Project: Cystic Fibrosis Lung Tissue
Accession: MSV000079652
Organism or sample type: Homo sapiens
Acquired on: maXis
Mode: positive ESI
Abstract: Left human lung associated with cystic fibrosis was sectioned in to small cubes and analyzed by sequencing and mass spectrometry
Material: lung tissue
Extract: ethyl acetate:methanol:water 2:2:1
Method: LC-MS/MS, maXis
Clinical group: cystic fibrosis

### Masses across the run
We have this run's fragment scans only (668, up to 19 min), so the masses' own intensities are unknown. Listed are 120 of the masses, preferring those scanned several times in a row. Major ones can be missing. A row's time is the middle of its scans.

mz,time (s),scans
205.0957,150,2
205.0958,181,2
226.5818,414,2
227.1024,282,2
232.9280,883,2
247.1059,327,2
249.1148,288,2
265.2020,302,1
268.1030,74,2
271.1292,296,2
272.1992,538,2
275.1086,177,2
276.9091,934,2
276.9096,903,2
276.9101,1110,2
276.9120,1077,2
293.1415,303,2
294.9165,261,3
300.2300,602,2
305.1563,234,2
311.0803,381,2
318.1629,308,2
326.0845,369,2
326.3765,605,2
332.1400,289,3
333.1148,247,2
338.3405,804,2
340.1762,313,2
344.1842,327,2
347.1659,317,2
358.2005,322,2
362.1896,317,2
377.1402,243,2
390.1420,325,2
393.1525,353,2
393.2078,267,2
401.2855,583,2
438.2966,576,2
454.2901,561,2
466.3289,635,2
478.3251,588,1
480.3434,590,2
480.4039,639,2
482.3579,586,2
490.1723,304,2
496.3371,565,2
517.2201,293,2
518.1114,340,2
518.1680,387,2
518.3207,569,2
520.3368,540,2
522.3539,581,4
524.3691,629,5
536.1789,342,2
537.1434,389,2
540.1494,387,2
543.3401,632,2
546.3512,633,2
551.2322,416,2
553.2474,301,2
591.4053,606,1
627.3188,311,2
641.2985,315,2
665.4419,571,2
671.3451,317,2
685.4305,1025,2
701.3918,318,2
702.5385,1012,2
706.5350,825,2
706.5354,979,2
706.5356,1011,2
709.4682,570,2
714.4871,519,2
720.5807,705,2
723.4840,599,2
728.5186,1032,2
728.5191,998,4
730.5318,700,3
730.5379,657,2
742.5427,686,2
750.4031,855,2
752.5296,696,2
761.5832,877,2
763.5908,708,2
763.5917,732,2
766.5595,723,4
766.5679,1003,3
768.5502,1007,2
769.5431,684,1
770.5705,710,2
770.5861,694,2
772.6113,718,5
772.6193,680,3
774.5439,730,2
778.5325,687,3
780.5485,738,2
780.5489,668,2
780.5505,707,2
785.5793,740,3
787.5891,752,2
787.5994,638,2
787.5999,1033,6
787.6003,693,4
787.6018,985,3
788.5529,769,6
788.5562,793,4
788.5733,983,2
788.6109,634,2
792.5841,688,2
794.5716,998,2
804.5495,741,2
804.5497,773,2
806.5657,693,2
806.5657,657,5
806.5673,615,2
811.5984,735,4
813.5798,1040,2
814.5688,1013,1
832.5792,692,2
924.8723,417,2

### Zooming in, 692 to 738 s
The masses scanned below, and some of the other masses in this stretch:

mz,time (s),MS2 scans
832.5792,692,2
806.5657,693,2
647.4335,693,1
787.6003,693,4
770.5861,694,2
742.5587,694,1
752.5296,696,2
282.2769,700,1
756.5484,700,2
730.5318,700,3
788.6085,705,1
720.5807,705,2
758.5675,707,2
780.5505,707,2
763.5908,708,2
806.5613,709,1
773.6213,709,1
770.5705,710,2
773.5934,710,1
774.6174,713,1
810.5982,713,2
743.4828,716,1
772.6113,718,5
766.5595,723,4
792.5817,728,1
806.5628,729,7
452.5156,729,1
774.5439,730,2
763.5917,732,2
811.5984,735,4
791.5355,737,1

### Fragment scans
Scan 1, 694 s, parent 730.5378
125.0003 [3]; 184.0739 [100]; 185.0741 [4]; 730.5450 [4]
PC 32:2, C40H76NO8P, [M+H]+; phosphatidylcholine by its class-specific fragments.

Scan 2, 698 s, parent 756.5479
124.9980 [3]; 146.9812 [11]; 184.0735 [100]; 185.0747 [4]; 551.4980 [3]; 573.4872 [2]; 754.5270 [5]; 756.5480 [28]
Likely formula C42H78NO8P ([M+H]+, ion C42H79NO8P+). (p = 0.96) Likely class: Glycerophospholipids.

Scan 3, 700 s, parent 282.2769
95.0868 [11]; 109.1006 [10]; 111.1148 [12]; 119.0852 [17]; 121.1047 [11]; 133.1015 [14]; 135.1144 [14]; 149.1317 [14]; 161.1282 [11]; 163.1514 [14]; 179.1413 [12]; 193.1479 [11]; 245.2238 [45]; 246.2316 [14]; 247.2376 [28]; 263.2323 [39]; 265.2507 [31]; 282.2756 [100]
Losses from the precursor: NH3 to 265.2507. By mass alone: 109.1006 C8H13+.

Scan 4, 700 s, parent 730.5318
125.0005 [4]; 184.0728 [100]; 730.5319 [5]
Fragments are those of a phosphatidylcholine. Mass fits PC 32:2, C40H76NO8P, as [M+H]+.
Annotated peaks: 730.5319 precursor; 125.0005 C2H6O4P+

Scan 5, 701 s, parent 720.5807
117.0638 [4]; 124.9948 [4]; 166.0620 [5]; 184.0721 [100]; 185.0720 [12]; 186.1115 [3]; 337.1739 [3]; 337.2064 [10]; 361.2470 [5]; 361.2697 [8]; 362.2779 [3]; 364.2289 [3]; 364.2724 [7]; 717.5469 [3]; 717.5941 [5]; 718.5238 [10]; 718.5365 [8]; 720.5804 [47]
Likely the lipid PC O-32:0 (C40H82NO7P, [M+H]+). (p = 0.87).
Annotated peaks: 720.5804 precursor; 361.2470 C19H38O4P+; 166.0620 C5H13NO3P+

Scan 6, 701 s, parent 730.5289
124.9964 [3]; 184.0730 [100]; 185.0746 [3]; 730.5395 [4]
Likely the lipid PC 32:2 (C40H76NO8P, [M+H]+). (p = 0.88)

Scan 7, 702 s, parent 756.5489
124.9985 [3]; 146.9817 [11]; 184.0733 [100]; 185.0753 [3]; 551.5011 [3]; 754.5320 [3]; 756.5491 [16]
Likely formula C42H78NO8P ([M+H]+, ion C42H79NO8P+). (p = 0.97)

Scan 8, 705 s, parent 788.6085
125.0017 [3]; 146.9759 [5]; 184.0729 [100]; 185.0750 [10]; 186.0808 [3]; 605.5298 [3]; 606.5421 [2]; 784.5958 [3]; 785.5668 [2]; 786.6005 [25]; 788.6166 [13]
Likely formula C44H86NO8P ([M+H]+, ion C44H87NO8P+). (p = 0.94)

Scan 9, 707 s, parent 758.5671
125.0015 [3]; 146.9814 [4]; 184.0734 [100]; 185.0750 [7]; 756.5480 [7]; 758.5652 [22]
[M+H]+ of PC 34:2, C42H80NO8P. (p = 0.97)

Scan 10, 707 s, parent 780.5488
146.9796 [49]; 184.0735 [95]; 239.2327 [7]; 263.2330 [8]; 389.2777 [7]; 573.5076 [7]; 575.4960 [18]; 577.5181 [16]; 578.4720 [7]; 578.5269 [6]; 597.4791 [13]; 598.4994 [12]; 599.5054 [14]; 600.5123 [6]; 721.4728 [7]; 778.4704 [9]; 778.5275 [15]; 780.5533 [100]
Composition C42H80NNaO8P+; not identified further. Another ion of the same compound would help confirm this. (p = 0.98).
Annotated peaks: 780.5533 precursor; 721.4728 C39H71NaO8P+ (C3H9N lost); 599.5054 C39H67O4+; 263.2330 C16H32NaO+

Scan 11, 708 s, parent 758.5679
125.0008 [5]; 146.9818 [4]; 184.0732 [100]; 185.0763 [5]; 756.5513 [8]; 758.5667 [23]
[M+H]+ of PC 34:2, C42H80NO8P. (p = 0.97)

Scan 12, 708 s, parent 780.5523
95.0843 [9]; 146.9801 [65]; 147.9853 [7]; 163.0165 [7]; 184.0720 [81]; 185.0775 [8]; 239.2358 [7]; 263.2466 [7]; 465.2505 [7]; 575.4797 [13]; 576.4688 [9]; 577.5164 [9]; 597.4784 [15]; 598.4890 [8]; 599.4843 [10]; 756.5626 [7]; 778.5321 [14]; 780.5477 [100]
Composition C42H80NNaO8P+; not identified further. Another ion of the same compound would help confirm this. (p = 0.91).
Annotated peaks: 780.5477 precursor; 598.4890 C33H70NNaO4P+; 239.2358 C16H31O+; 95.0843 C7H11+

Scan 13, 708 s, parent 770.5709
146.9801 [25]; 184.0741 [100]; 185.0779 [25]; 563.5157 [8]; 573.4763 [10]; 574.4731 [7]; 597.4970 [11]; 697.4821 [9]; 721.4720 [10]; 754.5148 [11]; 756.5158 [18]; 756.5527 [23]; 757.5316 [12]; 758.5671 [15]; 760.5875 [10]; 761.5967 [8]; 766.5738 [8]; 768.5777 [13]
Ion formula probably C43H81NO8P+. (p = 0.59).
Annotated peaks: 756.5527 C42H79NO8P+ (CH2 lost); 697.4821 C39H70O8P+ (C4H11N lost); 597.4970 C36H70O4P+

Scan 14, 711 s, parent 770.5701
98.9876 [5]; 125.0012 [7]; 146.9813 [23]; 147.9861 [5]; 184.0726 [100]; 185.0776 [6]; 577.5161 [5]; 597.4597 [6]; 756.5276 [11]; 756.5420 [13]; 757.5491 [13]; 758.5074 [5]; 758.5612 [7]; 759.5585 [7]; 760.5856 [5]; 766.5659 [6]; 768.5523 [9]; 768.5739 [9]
Likely formula C43H80NO8P ([M+H]+, ion C43H81NO8P+). (p = 0.96).
Annotated peaks: 597.4597 C35H66O5P+; 577.5161 C37H69O4+

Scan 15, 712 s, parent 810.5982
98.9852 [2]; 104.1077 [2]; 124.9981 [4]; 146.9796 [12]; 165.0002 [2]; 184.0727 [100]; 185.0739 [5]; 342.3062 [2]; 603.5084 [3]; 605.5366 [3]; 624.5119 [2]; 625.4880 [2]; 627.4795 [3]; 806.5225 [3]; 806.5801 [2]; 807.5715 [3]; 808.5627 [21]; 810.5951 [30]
[M+H]+ of PC 38:4, C46H84NO8P. (p = 0.91)

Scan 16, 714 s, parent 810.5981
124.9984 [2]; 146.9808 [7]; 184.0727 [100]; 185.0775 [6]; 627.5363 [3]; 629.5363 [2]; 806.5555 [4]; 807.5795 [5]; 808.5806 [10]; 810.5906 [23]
Likely formula C46H84NO8P ([M+H]+, ion C46H85NO8P+). (p = 0.96) Likely class: Glycerophospholipids.

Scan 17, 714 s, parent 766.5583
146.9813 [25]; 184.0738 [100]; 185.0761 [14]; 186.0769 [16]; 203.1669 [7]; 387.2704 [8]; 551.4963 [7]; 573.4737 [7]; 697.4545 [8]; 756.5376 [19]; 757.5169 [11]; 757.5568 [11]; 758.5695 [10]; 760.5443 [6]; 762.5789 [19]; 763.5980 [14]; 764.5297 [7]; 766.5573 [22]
Tentatively the lipid PC 32:0;O2 (C40H80NO10P, [M+H]+).

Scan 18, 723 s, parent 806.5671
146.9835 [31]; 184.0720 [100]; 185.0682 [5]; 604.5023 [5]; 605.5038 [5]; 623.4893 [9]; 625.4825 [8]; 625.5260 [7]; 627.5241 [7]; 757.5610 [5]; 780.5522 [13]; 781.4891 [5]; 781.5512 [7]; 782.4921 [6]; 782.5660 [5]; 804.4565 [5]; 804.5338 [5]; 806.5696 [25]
Likely formula C46H80NO8P ([M+H]+, ion C46H81NO8P+). (p = 0.98). Likely class: Glycerophospholipids.
Annotated peaks: 806.5696 precursor; 780.5522 C44H79NO8P+ (C2H2 lost); 604.5023 C34H71NO5P+; 146.9835 C4H4O4P+

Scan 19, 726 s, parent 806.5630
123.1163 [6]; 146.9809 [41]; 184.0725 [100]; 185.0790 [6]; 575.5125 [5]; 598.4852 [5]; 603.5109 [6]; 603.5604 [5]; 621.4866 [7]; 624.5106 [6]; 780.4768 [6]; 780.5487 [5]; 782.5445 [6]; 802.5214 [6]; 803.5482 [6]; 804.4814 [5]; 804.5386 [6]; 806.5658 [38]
Likely formula C46H80NO8P ([M+H]+, ion C46H81NO8P+). (p = 0.84).
Annotated peaks: 806.5658 precursor; 780.5487 C44H79NO8P+ (C2H2 lost); 575.5125 C34H72O4P+; 185.0790 C9H13O4+; 123.1163 C9H15+

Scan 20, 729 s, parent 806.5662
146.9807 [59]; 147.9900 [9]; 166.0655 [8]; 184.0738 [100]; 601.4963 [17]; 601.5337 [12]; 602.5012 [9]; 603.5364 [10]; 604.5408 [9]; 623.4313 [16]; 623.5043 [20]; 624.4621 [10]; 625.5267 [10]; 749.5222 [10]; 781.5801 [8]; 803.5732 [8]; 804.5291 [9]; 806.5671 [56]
Likely formula C46H80NO8P ([M+H]+, ion C46H81NO8P+). (p = 0.77). Likely class: Glycerophospholipids.
Annotated peaks: 806.5671 precursor; 623.4313 C35H62NO6P+•; 601.4963 C35H70O5P+; 166.0655 C12H8N+

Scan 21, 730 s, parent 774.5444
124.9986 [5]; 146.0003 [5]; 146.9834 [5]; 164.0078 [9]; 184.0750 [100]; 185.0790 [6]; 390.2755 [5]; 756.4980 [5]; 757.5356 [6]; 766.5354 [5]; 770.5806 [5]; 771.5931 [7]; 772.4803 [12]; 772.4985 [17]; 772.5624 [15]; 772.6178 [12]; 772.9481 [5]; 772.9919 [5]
Ion formula probably C45H77NO7P+. (p = 0.76).
Annotated peaks: 146.9834 C4H4O4P+; 146.0003 C4H5NO3P+; 124.9986 C2H6O4P+

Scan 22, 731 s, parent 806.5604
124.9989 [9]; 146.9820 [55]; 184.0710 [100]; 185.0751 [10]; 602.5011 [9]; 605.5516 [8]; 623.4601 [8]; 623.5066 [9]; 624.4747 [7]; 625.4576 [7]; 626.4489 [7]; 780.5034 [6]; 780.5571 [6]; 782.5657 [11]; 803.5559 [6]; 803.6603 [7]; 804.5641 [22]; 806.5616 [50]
Ion formula probably C46H81NO8P+. A better scan would help confirm this.

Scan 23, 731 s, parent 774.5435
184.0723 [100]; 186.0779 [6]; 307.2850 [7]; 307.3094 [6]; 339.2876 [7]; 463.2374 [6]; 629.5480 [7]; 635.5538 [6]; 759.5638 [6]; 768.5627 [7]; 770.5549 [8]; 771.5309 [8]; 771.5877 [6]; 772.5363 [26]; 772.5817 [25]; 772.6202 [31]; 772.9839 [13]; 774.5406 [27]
Ion formula probably C45H77NO7P+.
Annotated peaks: 774.5406 precursor; 629.5480 C41H73O4+; 339.2876 C21H39O3+

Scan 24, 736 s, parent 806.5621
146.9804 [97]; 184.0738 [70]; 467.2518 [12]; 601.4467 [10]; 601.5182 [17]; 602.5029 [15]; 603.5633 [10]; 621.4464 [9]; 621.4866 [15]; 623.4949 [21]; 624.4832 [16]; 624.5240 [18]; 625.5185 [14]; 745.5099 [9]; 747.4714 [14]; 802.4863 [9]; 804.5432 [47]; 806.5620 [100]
Ion formula probably C46H81NO8P+. A better scan would help confirm this. (p = 0.73).
Annotated peaks: 806.5620 precursor; 745.5099 C44H74O7P+ (C2H7NO lost); 621.4464 C33H66O8P+; 601.5182 C39H69O4+; 467.2518 C25H40O6P+

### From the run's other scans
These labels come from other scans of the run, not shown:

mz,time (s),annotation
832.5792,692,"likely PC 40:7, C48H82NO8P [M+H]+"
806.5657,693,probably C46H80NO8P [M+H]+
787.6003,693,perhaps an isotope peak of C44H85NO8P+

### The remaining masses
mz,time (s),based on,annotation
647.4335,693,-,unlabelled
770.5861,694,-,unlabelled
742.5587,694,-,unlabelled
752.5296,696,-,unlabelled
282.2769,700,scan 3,unlabelled
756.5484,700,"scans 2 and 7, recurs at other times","probably C42H78NO8P [M+H]+ (perhaps background, or a peak's tail)"
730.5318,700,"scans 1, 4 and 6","PC 32:2, C40H76NO8P [M+H]+"
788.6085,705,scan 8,probably C44H86NO8P [M+H]+
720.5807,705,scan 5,"likely PC O-32:0, C40H82NO7P [M+H]+"
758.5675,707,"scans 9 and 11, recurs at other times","PC 34:2, C42H80NO8P [M+H]+ (perhaps background, or a peak's tail)"
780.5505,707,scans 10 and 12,probably C42H80NNaO8P+
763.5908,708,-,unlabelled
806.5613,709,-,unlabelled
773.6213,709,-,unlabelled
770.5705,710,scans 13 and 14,probably C43H80NO8P [M+H]+
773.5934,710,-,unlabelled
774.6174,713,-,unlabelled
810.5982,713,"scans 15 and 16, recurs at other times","PC 38:4, C46H84NO8P [M+H]+ (perhaps background, or a peak's tail)"
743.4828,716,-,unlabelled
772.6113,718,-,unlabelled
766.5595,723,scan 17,"tentatively PC 32:0;O2, C40H80NO10P [M+H]+"
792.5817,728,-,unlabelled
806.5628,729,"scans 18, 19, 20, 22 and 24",probably C46H80NO8P [M+H]+
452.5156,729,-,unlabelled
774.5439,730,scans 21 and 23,tentatively C45H77NO7P+
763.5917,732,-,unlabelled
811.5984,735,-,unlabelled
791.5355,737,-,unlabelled